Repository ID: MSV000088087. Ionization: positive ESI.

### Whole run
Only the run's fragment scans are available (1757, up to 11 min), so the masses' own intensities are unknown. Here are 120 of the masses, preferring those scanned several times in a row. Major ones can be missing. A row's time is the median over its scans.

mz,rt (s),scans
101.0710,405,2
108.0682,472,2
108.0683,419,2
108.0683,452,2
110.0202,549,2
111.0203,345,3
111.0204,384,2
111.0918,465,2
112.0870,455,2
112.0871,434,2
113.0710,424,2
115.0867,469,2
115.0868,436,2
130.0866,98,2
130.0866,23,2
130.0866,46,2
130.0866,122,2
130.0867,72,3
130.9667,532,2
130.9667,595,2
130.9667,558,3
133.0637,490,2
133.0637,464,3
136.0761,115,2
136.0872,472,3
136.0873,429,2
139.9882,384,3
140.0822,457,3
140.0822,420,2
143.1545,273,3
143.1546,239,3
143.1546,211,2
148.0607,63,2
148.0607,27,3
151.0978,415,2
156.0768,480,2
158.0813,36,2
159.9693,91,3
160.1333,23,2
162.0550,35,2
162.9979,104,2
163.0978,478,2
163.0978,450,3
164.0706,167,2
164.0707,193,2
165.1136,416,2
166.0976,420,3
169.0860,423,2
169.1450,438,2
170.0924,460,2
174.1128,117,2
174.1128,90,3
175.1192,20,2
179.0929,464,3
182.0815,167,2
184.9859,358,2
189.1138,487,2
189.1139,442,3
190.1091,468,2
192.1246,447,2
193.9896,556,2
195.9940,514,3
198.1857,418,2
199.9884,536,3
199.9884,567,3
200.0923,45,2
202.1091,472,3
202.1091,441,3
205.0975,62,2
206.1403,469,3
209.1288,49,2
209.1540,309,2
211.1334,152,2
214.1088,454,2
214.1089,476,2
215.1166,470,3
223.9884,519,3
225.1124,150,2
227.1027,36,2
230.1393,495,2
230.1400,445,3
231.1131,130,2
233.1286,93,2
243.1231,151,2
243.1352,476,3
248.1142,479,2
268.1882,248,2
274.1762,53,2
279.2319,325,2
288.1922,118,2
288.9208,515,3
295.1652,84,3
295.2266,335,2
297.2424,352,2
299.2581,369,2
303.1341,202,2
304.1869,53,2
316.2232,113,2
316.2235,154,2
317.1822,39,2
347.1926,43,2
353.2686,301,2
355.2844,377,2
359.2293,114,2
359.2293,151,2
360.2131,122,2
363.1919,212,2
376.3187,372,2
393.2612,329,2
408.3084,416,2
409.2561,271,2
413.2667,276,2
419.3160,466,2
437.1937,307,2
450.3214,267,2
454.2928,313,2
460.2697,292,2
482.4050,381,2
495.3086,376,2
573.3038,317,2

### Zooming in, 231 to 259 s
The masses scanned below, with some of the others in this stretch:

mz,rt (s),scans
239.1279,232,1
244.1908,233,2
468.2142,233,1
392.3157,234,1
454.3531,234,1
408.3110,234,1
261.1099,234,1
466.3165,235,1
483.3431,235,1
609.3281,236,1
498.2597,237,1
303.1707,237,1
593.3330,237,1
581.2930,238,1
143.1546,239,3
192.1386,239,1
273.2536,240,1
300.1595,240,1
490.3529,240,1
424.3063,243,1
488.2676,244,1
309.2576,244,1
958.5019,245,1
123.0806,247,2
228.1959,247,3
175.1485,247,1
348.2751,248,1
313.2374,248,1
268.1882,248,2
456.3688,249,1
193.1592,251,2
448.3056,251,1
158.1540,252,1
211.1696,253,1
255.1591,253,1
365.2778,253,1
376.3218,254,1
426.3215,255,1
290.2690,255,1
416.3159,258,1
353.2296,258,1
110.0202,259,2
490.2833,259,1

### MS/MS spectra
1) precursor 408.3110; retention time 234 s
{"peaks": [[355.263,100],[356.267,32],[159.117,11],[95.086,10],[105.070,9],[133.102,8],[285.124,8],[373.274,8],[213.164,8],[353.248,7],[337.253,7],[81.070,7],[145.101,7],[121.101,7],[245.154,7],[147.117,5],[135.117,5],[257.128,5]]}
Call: [M+NH4]+ of C24H38O4; a weak lead is 7alpha-hydroxy-3-oxo-5beta-cholan-24-oate, CC(CCC(=O)O)C1CCC2C3C(O)CC4CC(=O)CCC4(C)C3CCC12C or something close to it. Class: Steroids and steroid derivatives.
Peaks: 373.274 = C24H37O3+ loss of H2O + NH3 | 355.263 = C24H35O2+ loss of 2 H2O + NH3 | 337.253 = C24H33O+ | 213.164 = C16H21+ | 159.117 = C12H15+ | 147.117 = C11H15+ | 145.101 = C11H13+ | 135.117 = C10H15+ | 133.102 = C10H13+ | 121.101 = C9H13+ | 105.070 = C8H9+ | 95.086 = C7H11+ | 81.070 = C6H9+

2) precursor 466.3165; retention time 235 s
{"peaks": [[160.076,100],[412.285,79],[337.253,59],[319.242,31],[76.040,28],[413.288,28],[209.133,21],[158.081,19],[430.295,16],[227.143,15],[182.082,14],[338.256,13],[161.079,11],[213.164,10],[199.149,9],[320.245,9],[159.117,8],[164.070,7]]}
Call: [M+H]+ of C26H43NO6; best candidate, uncertain: glycocholic acid, CC(CCC(=O)NCC(=O)O)C1CCC2C3C(O)CC4CC(O)CCC4(C)C3CC(O)C12C. Class: Steroids and steroid derivatives.
Possible structures for C26H43NO6 [M+H]+ (probability): glycocholic acid, CC(CCC(=O)NCC(=O)O)C1CCC2C3C(O)CC4CC(O)CCC4(C)C3CC(O)C12C (0.53) | CC(CCC(=O)NCC(=O)O)C1CCC2C3(O)CCC4CC(O)CCC4(C)C3CC(O)C12C (0.07) | glycohyocholic acid, CC(CCC(=O)NCC(=O)O)C1CCC2C3C(O)C(O)C4CC(O)CCC4(C)C3CCC12C (0.06) | something else (0.34)
Peaks: 430.295 = C26H40NO4+ loss of 2 H2O | 412.285 = C26H38NO3+ loss of 3 H2O | 337.253 = C24H33O+ | 319.242 = C24H31+ | 227.143 = C16H19O+ | 213.164 = C16H21+ | 209.133 = C16H17+ | 199.149 = C15H19+ | 182.082 = C9H12NO3+ | 164.070 = C9H10NO2+ | 160.076 = C10H10NO+ | 159.117 = C12H15+ | 158.081 = C7H12NO3+ | 76.040 = C2H6NO2+

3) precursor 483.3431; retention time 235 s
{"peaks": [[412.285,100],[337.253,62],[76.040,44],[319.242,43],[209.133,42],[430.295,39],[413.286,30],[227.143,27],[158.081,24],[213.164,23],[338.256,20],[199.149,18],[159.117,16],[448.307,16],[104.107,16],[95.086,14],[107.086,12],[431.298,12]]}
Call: Appears at about the same time as scan 2, and the two masses fit one molecule, C26H43NO6, as [M+H]+ there and [M+NH4]+ here. Level 3: C26H43NO6 | [M+NH4]+ | glycocholic acid or isomer | CC(CCC(=O)NCC(=O)O)C1CCC2C3C(O)CC4CC(O)CCC4(C)C3CC(O)C12C. (Lipids and lipid-like molecules > Steroids and steroid derivatives).
Peaks: 430.295 = C26H40NO4+ loss of 2 H2O + NH3 | 412.285 = C26H38NO3+ | 337.253 = C24H33O+ | 319.242 = C24H31+ | 227.143 = C16H19O+ | 213.164 = C16H21+ | 209.133 = C16H17+ | 199.149 = C15H19+ | 159.117 = C12H15+ | 158.081 = C7H12NO3+ | 107.086 = C8H11+ | 95.086 = C7H11+ | 76.040 = C2H6NO2+

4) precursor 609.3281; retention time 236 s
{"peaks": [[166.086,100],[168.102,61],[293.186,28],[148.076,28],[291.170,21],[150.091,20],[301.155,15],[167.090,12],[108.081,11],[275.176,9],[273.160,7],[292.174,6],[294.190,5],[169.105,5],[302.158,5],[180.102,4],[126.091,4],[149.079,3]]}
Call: Ion formula C33H45N4O7+; adduct and structure open. Class: Tetrapyrroles and derivatives.
Peaks: 301.155 = C17H21N2O3+ | 293.186 = C16H25N2O3+ | 291.170 = C16H23N2O3+ | 275.176 = C16H23N2O2+ | 273.160 = C16H21N2O2+ | 180.102 = C10H14NO2+ | 168.102 = C9H14NO2+ | 166.086 = C9H12NO2+ | 150.091 = C9H12NO+ | 148.076 = C9H10NO+ | 108.081 = C7H10N+

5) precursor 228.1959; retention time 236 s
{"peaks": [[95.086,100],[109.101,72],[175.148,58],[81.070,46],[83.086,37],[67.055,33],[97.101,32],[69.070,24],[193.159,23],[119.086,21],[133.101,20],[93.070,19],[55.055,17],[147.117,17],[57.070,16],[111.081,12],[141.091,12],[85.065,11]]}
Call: Ion formula C13H26NO2+; adduct and structure open. Class: Fatty Acyls.
Peaks: 193.159 = C13H21O+ loss of H2O + NH3 | 175.148 = C13H19+ loss of 2 H2O + NH3 | 147.117 = C11H15+ | 141.091 = C8H13O2+ loss of C5H13N | 133.101 = C10H13+ | 119.086 = C9H11+ | 111.081 = C7H11O+ | 109.101 = C8H13+ | 97.101 = C7H13+ | 95.086 = C7H11+ | 93.070 = C7H9+ | 85.065 = C5H9O+ | 83.086 = C6H11+ | 81.070 = C6H9+ | 69.070 = C5H9+ | 67.055 = C5H7+ | 57.070 = C4H9+ | 55.055 = C4H7+

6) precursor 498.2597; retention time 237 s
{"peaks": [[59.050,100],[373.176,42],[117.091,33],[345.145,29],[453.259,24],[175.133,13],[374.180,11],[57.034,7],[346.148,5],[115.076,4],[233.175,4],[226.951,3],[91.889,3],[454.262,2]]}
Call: Small ions: 117.091 C6H13O2+, 59.050 C3H7O+, 57.034 C3H5O+.

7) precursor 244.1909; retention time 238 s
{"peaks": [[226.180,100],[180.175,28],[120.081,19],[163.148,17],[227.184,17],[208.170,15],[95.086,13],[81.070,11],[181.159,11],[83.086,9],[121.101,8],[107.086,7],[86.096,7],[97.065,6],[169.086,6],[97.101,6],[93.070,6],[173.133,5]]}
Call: C13H26NO3+; most likely C13H25NO3 as [M+H]+. No structure assigned.
Possible structures for C13H25NO3 [M+H]+ (probability): 13-amino-13-oxotridecanoic acid, NC(=O)CCCCCCCCCCCC(=O)O (in silico) (0.08) | N-Undecanoylglycine, CCCCCCCCCCC(=O)NCC(=O)O (0.07) | something else (0.85)
Peaks: 226.180 = C13H24NO2+ loss of H2O | 208.170 = C13H22NO+ loss of 2 H2O | 181.159 = C12H21O+ loss of CH5NO2 | 180.175 = C12H22N+ loss of CH2O2 + H2O | 173.133 = C13H17+ | 163.148 = C12H19+ | 121.101 = C9H13+ | 120.081 = C8H10N+ | 107.086 = C8H11+ | 97.101 = C7H13+ | 97.065 = C6H9O+ | 95.086 = C7H11+ | 93.070 = C7H9+ | 86.096 = C5H12N+ | 83.086 = C6H11+ | 81.070 = C6H9+

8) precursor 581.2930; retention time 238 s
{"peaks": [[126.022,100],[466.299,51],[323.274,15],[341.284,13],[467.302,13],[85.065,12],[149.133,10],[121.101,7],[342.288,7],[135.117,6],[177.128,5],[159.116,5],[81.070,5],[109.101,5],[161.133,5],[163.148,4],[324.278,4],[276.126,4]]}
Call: [M+NH4]+ of C26H45NO8S2, probably taurolithocholate sulfate, CC(CCC(=O)NCCS(=O)(=O)O)C1CCC2C3CCC4CC(OS(=O)(=O)O)CCC4(C)C3CCC12C. Class: Steroids and steroid derivatives.
Possible structures for C26H45NO8S2 [M+NH4]+ (probability): taurolithocholate sulfate, CC(CCC(=O)NCCS(=O)(=O)O)C1CCC2C3CCC4CC(OS(=O)(=O)O)CCC4(C)C3CCC12C (0.74) | something else (0.26)
Peaks: 341.284 = C24H37O+ | 323.274 = C24H35+ | 177.128 = C12H17O+ | 163.148 = C12H19+ | 161.133 = C12H17+ | 159.116 = C12H15+ | 149.133 = C11H17+ | 135.117 = C10H15+ | 126.022 = C2H8NO3S+ | 121.101 = C9H13+ | 109.101 = C8H13+ | 85.065 = C5H9O+ | 81.070 = C6H9+

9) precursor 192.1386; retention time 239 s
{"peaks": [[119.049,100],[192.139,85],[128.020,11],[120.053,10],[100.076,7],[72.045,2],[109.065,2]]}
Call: Ion formula C12H18NO+; adduct and structure open. Class: Benzene and substituted derivatives.
Peaks: 192.139 = precursor | 119.049 = C8H7O+ loss of C4H11N | 100.076 = C5H10NO+ loss of C7H8

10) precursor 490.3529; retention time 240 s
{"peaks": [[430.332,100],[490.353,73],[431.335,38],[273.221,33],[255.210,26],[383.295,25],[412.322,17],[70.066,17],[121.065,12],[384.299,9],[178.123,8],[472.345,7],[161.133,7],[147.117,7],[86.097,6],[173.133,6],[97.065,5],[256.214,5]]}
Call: C29H48NO5+; most likely C29H47NO5 as [M+H]+. No structure assigned. Class: Steroids and steroid derivatives.
Possible structures for C29H47NO5 [M+H]+ (probability): CC(=O)OC1CC(CO)CNC12OC1CC3C4CCC5CC(O)CCC5(C)C4CCC3(C)C1C2C (in silico) (0.15) | CC(=O)OC1CCC2(C)C(CCC3C2CCC2(C)C3CC3OC4(NCC(CO)CC4O)C(C)C32)C1 (in silico) (0.03) | something else (0.82)
Peaks: 490.353 = precursor | 430.332 = C27H44NO3+ loss of C2H4O2 | 412.322 = C27H42NO2+ loss of C2H6O3 | 383.295 = C26H39O2+ | 273.221 = C19H29O+ | 255.210 = C19H27+ | 178.123 = C11H16NO+ | 173.133 = C13H17+ | 161.133 = C12H17+ | 147.117 = C11H15+ | 121.065 = C8H9O+ | 97.065 = C6H9O+ | 86.097 = C5H12N+ | 70.066 = C4H8N+

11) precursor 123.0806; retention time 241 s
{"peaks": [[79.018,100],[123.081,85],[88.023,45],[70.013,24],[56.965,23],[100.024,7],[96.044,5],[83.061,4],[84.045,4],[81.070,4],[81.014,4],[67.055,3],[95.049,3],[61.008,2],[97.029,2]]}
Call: C8H11O+; most likely C8H10O as [M+H]+. No structure assigned.
Peaks: 123.081 = precursor | 79.018 = C5H3O+ loss of C3H8

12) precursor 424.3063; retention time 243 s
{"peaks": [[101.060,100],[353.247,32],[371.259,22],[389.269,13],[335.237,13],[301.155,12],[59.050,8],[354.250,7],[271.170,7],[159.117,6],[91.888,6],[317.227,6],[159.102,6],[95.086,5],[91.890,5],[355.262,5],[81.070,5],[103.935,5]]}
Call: Ion formula C24H42NO5+; adduct and structure open. Class: Steroids and steroid derivatives.
Possible structures for C24H38O5 [M+NH4]+ (probability): 7-Ketodeoxycholic acid, CC(CCC(=O)O)C1CCC2C3C(=O)CC4CC(O)CCC4(C)C3CC(O)C12C (0.26) | 6alpha,7alpha-Dihydroxy-3-oxo-5beta-cholan-24-oic Acid, CC(CCC(=O)O)C1CCC2C3C(O)C(O)C4CC(=O)CCC4(C)C3CCC12C (0.06) | 6beta,12alpha-Dihydroxy-3-oxo-5beta-cholan-24-oic Acid, CC(CCC(=O)O)C1CCC2C3CC(O)C4CC(=O)CCC4(C)C3CC(O)C12C (0.06) | CC(CCC(=O)O)C1CCC2C3C(=O)C(O)C4CC(O)CCC4(C)C3CCC12C (0.05) | 2beta,3beta-Dihydroxy-6-oxo-5alpha-cholan-24-oic Acid, CC(CCC(=O)O)C1CCC2C3CC(=O)C4CC(O)C(O)CC4(C)C3CCC12C (0.04) | something else (0.53)
Peaks: 389.269 = C24H37O4+ loss of H2O + NH3 | 371.259 = C24H35O3+ loss of 2 H2O + NH3 | 353.247 = C24H33O2+ | 335.237 = C24H31O+ | 159.117 = C12H15+ | 159.102 = C8H15O3+ | 101.060 = C5H9O2+ | 95.086 = C7H11+ | 81.070 = C6H9+ | 59.050 = C3H7O+

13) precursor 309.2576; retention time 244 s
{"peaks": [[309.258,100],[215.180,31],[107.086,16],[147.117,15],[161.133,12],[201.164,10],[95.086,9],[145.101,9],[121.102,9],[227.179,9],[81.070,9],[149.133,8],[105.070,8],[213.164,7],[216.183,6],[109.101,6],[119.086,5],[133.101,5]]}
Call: Ion formula probably C23H33+.
Peaks: 309.258 = precursor | 227.179 = C17H23+ loss of C6H10 | 215.180 = C16H23+ loss of C7H10 | 213.164 = C16H21+ loss of C7H12 | 201.164 = C15H21+ | 161.133 = C12H17+ | 149.133 = C11H17+ | 147.117 = C11H15+ | 145.101 = C11H13+ | 133.101 = C10H13+ | 121.102 = C9H13+ | 119.086 = C9H11+ | 109.101 = C8H13+ | 107.086 = C8H11+ | 105.070 = C8H9+ | 95.086 = C7H11+ | 81.070 = C6H9+

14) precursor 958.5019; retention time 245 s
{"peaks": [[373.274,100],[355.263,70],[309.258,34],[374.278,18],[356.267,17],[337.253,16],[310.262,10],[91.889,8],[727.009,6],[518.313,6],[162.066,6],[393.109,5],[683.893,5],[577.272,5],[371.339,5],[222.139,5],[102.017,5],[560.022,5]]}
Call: C48H80NO14S2+; most likely C24H38O7S as [2M+NH4]+. No structure assigned. This ion alone may not settle the call.
Peaks: 577.272 = C24H49O11S2+ | 373.274 = C24H37O3+ | 355.263 = C24H35O2+ | 337.253 = C24H33O+ | 309.258 = C23H33+

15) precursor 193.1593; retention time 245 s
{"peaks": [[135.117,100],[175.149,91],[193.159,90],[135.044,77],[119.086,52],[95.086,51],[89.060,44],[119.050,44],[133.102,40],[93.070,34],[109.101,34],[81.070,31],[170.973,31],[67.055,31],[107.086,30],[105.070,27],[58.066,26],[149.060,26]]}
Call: Ion formula C13H21O+; adduct and structure open. Class: Prenol lipids. May be an in-source fragment.
Peaks: 193.159 = precursor | 175.149 = C13H19+ loss of H2O | 135.117 = C10H15+ loss of C3H6O | 133.102 = C10H13+ loss of C3H8O | 119.086 = C9H11+ loss of C4H10O | 109.101 = C8H13+ loss of C5H8O | 107.086 = C8H11+ loss of C5H10O | 105.070 = C8H9+ loss of C5H12O | 95.086 = C7H11+ loss of C6H10O | 93.070 = C7H9+ | 81.070 = C6H9+ | 67.055 = C5H7+

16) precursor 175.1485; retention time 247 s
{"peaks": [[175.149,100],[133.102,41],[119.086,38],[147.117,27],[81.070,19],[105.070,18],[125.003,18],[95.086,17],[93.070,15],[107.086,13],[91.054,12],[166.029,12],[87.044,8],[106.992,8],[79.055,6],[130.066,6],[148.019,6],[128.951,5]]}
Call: Ion formula C13H19+; adduct and structure open. May be an in-source fragment.
Peaks: 175.149 = precursor | 147.117 = C11H15+ loss of C2H4 | 133.102 = C10H13+ loss of C3H6 | 119.086 = C9H11+ loss of C4H8 | 107.086 = C8H11+ loss of C5H8 | 105.070 = C8H9+ loss of C5H10 | 95.086 = C7H11+ loss of C6H8 | 93.070 = C7H9+ loss of C6H10 | 91.054 = C7H7+ loss of C6H12 | 81.070 = C6H9+ loss of C7H10 | 79.055 = C6H7+ loss of C7H12

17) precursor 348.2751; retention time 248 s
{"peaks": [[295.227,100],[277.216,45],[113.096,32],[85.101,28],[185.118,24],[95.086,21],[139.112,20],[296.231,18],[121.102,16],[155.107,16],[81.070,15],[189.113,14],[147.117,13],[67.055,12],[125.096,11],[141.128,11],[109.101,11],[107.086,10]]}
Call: Tentatively the lipid FA 18:1;O3 (C18H34O5, [M+NH4]+).
Peaks: 295.227 = C18H31O3+ loss of 2 H2O + NH3 | 277.216 = C18H29O2+ | 189.113 = C9H17O4+ | 185.118 = C10H17O3+ | 155.107 = C9H15O2+ | 147.117 = C11H15+ | 141.128 = C9H17O+ | 139.112 = C9H15O+ | 125.096 = C8H13O+ | 121.102 = C9H13+ | 113.096 = C7H13O+ | 109.101 = C8H13+ | 107.086 = C8H11+ | 95.086 = C7H11+ | 85.101 = C6H13+ | 81.070 = C6H9+ | 67.055 = C5H7+

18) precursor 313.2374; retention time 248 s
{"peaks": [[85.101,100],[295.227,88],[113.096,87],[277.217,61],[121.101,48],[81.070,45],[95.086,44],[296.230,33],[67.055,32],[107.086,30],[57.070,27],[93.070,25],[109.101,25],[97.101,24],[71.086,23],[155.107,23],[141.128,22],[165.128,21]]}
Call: Comes out with scan 17, and the two masses fit one molecule, C18H34O5, as [M+NH4]+ there and [M+H-H2O]+ here. That would make the ion C18H33O4+.
Possible structures for C18H32O4 [M+H]+ (probability): 10,12-dioxooctadecanoic acid, CCCCCCC(=O)CC(=O)CCCCCCCCC(=O)O (0.13) | something else (0.87)
Peaks: 295.227 = C18H31O3+ loss of H2O | 277.217 = C18H29O2+ loss of 2 H2O | 165.128 = C11H17O+ | 155.107 = C9H15O2+ | 141.128 = C9H17O+ | 121.101 = C9H13+ | 113.096 = C7H13O+ | 109.101 = C8H13+ | 107.086 = C8H11+ | 97.101 = C7H13+ | 95.086 = C7H11+ | 93.070 = C7H9+ | 85.101 = C6H13+ | 81.070 = C6H9+ | 71.086 = C5H11+ | 67.055 = C5H7+ | 57.070 = C4H9+

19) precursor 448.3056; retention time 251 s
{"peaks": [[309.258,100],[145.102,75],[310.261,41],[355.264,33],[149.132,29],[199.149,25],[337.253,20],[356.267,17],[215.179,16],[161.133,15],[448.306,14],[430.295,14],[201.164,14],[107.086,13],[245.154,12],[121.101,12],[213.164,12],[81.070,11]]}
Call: C26H42NO5+; most likely C26H41NO5 as [M+H]+. No structure assigned. Class: Steroids and steroid derivatives.
Possible structures for C26H41NO5 [M+H]+ (probability): CC(CCC(=O)NCC(=O)O)C1CCC2C3CCC4CC(O)CCC4(C)C3CC(=O)C12C (in silico) (0.12) | something else (0.88)
Peaks: 448.306 = precursor | 430.295 = C26H40NO4+ loss of H2O | 355.264 = C24H35O2+ loss of C2H7NO3 | 337.253 = C24H33O+ | 309.258 = C23H33+ | 245.154 = C16H21O2+ | 215.179 = C16H23+ | 213.164 = C16H21+ | 201.164 = C15H21+ | 199.149 = C15H19+ | 161.133 = C12H17+ | 149.132 = C11H17+ | 145.102 = C11H13+ | 121.101 = C9H13+ | 107.086 = C8H11+ | 81.070 = C6H9+

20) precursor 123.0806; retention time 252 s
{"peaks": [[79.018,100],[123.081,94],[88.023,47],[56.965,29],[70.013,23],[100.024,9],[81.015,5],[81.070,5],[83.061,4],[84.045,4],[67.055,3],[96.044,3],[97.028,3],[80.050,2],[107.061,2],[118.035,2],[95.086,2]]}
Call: C8H11O+; most likely C8H10O as [M+H]+. No structure assigned.
Peaks: 123.081 = precursor | 81.070 = C6H9+ loss of C2H2O | 79.018 = C5H3O+ loss of C3H8

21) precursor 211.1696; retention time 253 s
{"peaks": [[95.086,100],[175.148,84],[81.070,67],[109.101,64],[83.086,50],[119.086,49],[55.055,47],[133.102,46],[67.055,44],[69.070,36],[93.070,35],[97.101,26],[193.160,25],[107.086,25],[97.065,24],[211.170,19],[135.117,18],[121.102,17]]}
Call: Likely the lipid FA 13:1;O (C13H24O3, [M+H-H2O]+).
Peaks: 211.170 = precursor | 193.160 = C13H21O+ loss of H2O | 175.148 = C13H19+ loss of 2 H2O | 135.117 = C10H15+ loss of C3H8O2 | 133.102 = C10H13+ | 121.102 = C9H13+ loss of C4H10O2 | 109.101 = C8H13+ | 107.086 = C8H11+ | 97.101 = C7H13+ | 97.065 = C6H9O+ | 95.086 = C7H11+ | 93.070 = C7H9+ | 83.086 = C6H11+ | 81.070 = C6H9+ | 69.070 = C5H9+ | 67.055 = C5H7+ | 55.055 = C4H7+

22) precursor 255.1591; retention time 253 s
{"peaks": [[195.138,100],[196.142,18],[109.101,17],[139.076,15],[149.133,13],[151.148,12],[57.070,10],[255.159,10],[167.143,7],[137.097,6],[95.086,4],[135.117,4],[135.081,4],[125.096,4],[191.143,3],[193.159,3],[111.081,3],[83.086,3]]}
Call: Ion formula C14H23O4+; adduct and structure open.
Peaks: 255.159 = precursor | 195.138 = C12H19O2+ loss of C2H4O2 | 167.143 = C11H19O+ loss of C3H4O3 | 151.148 = C11H19+ | 149.133 = C11H17+ | 139.076 = C8H11O2+ | 137.097 = C9H13O+ | 109.101 = C8H13+ | 57.070 = C4H9+

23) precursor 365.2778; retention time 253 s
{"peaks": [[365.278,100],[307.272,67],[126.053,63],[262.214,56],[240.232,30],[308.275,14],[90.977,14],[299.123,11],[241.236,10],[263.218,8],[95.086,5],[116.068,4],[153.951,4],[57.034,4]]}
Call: Lauramidopropyl betaine, CCCCCCCCCCCC(=O)NCCC[N+](C)(C)CC(=O)[O-] or a close isomer (C19H38N2O3, [M+Na]+). Class: Carboxylic acids and derivatives.
Peaks: 365.278 = precursor | 307.272 = C17H36N2NaO+ loss of C2H2O2 | 262.214 = C15H29NNaO+ | 240.232 = C15H30NO+ | 126.053 = C4H9NNaO2+ | 95.086 = C7H11+ | 57.034 = C3H5O+

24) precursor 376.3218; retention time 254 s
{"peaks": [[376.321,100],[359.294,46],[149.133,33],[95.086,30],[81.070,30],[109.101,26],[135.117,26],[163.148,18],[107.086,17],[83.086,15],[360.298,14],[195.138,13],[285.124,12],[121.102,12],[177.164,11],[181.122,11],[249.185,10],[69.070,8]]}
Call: Ion formula probably C24H42NO2+. Class: Steroids and steroid derivatives.
Peaks: 376.321 = precursor | 359.294 = C24H39O2+ loss of NH3 | 249.185 = C16H25O2+ | 195.138 = C12H19O2+ | 181.122 = C11H17O2+ | 177.164 = C13H21+ | 163.148 = C12H19+ | 149.133 = C11H17+ | 135.117 = C10H15+ | 121.102 = C9H13+ | 109.101 = C8H13+ | 107.086 = C8H11+ | 95.086 = C7H11+ | 83.086 = C6H11+ | 81.070 = C6H9+ | 69.070 = C5H9+

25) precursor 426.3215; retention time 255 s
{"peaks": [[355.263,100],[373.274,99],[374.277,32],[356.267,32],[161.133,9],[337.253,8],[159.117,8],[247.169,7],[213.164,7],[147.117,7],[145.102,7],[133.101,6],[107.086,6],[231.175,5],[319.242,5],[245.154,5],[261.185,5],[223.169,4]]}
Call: C24H40O5, seen as [M+NH4]+. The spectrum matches cholic acid, CC(CCC(=O)O)C1CCC2C3C(O)CC4CC(O)CCC4(C)C3CC(O)C12C (MSI level 2). Belongs to Lipids and lipid-like molecules / Steroids and steroid derivatives.
Peaks: 373.274 = C24H37O3+ loss of 2 H2O + NH3 | 355.263 = C24H35O2+ | 337.253 = C24H33O+ | 213.164 = C16H21+ | 161.133 = C12H17+ | 159.117 = C12H15+ | 147.117 = C11H15+ | 145.102 = C11H13+ | 133.101 = C10H13+ | 107.086 = C8H11+

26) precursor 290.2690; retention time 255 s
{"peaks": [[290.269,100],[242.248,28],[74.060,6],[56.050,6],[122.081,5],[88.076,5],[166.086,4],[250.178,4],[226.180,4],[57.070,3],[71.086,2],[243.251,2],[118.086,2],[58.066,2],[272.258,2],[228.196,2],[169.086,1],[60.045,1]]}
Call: Ion formula C16H36NO3+; adduct and structure open. Class: Organonitrogen compounds.
Peaks: 290.269 = precursor | 272.258 = C16H34NO2+ loss of H2O | 242.248 = C15H32NO+ loss of CH4O2 | 228.196 = C13H26NO2+ | 122.081 = C4H12NO3+ | 118.086 = C5H12NO2+ | 88.076 = C4H10NO+ | 74.060 = C3H8NO+ | 71.086 = C5H11+ | 60.045 = C2H6NO+ | 58.066 = C3H8N+ | 57.070 = C4H9+ | 56.050 = C3H6N+

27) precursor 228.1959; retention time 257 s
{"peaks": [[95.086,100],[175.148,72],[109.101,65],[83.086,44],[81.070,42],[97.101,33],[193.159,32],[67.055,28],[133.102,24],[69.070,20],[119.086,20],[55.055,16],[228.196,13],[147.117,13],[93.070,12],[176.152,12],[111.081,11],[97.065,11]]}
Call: Ion formula C13H26NO2+; adduct and structure open. Class: Fatty Acyls.
Peaks: 228.196 = precursor | 193.159 = C13H21O+ loss of H2O + NH3 | 175.148 = C13H19+ loss of 2 H2O + NH3 | 147.117 = C11H15+ | 133.102 = C10H13+ | 119.086 = C9H11+ | 111.081 = C7H11O+ | 109.101 = C8H13+ | 97.101 = C7H13+ | 97.065 = C6H9O+ | 95.086 = C7H11+ | 93.070 = C7H9+ | 83.086 = C6H11+ | 81.070 = C6H9+ | 69.070 = C5H9+ | 67.055 = C5H7+ | 55.055 = C4H7+

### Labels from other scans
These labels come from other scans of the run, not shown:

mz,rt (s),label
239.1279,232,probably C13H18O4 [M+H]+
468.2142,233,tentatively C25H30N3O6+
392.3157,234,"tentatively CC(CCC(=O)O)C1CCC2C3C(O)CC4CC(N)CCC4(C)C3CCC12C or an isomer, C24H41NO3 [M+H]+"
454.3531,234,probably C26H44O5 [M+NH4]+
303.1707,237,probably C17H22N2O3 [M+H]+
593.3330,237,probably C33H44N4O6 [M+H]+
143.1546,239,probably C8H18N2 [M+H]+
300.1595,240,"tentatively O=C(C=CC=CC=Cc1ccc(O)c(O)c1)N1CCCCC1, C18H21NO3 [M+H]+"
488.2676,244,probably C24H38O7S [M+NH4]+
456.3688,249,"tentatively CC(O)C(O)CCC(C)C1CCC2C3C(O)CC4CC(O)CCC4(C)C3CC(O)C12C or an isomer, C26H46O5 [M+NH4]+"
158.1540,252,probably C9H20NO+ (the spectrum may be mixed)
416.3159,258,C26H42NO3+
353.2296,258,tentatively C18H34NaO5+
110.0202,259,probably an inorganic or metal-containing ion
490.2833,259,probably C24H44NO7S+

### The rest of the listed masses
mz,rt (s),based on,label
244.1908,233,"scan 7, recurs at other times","probably C13H25NO3 [M+H]+ (perhaps background, or a peak's tail)"
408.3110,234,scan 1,"tentatively 7alpha-hydroxy-3-oxo-5beta-cholan-24-oate or an isomer, C24H38O4 [M+NH4]+"
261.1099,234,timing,probably [M+Na]+ of the molecule that gives 239.1279 (C13H18O4)
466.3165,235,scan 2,"tentatively glycocholic acid, C26H43NO6 [M+H]+"
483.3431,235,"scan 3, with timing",probably [M+NH4]+ of the molecule that gives 466.3165 (tentatively glycocholic acid)
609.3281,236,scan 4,C33H45N4O7+
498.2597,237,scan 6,unknown
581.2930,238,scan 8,"likely taurolithocholate sulfate, C26H45NO8S2 [M+NH4]+"
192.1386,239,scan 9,C12H18NO+
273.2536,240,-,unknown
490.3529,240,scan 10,probably C29H47NO5 [M+H]+
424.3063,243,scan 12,C24H42NO5+
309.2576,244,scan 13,tentatively C23H33+
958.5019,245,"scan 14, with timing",probably [2M+NH4]+ of the molecule that gives 488.2676 (C24H38O7S)
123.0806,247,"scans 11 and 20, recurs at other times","probably C8H10O [M+H]+ (perhaps background, or a peak's tail)"
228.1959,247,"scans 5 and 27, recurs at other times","C13H26NO2+ (perhaps background, or a peak's tail)"
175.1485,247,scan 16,C13H19+
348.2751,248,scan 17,"tentatively FA 18:1;O3, C18H34O5 [M+NH4]+"
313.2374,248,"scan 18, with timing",probably [M+H-H2O]+ of the molecule that gives 348.2751 (tentatively FA 18:1;O3)
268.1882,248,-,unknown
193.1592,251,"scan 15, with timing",probably [M+H-2H2O]+ of the molecule that gives 211.1696 (likely FA 13:1;O)
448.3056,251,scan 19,probably C26H41NO5 [M+H]+
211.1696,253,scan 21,"likely FA 13:1;O, C13H24O3 [M+H-H2O]+"
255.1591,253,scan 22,C14H23O4+
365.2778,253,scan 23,"Lauramidopropyl betaine or an isomer, C19H38N2O3 [M+Na]+, usually a lab contaminant"
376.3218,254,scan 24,tentatively C24H42NO2+
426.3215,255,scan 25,"putatively cholic acid, C24H40O5 [M+NH4]+"
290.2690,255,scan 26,C16H36NO3+

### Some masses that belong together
- At 232 s, 2 masses probably come from one molecule, C13H18O4: 239.1279 [M+H]+ and 261.1099 [M+Na]+.
- At 235 s, 2 masses probably come from one molecule, tentatively glycocholic acid (C26H43NO6): 466.3165 [M+H]+ and 483.3431 [M+NH4]+.
- At 244 s, 2 masses probably come from one molecule, C24H38O7S: 488.2676 [M+NH4]+ and 958.5019 [2M+NH4]+.
- At 248 s, 2 masses probably come from one molecule, tentatively FA 18:1;O3 (C18H34O5): 348.2751 [M+NH4]+ and 313.2374 [M+H-H2O]+.
- At 253 s, 2 masses probably come from one molecule, likely FA 13:1;O (C13H24O3): 211.1696 [M+H-H2O]+ and 193.1592 [M+H-2H2O]+.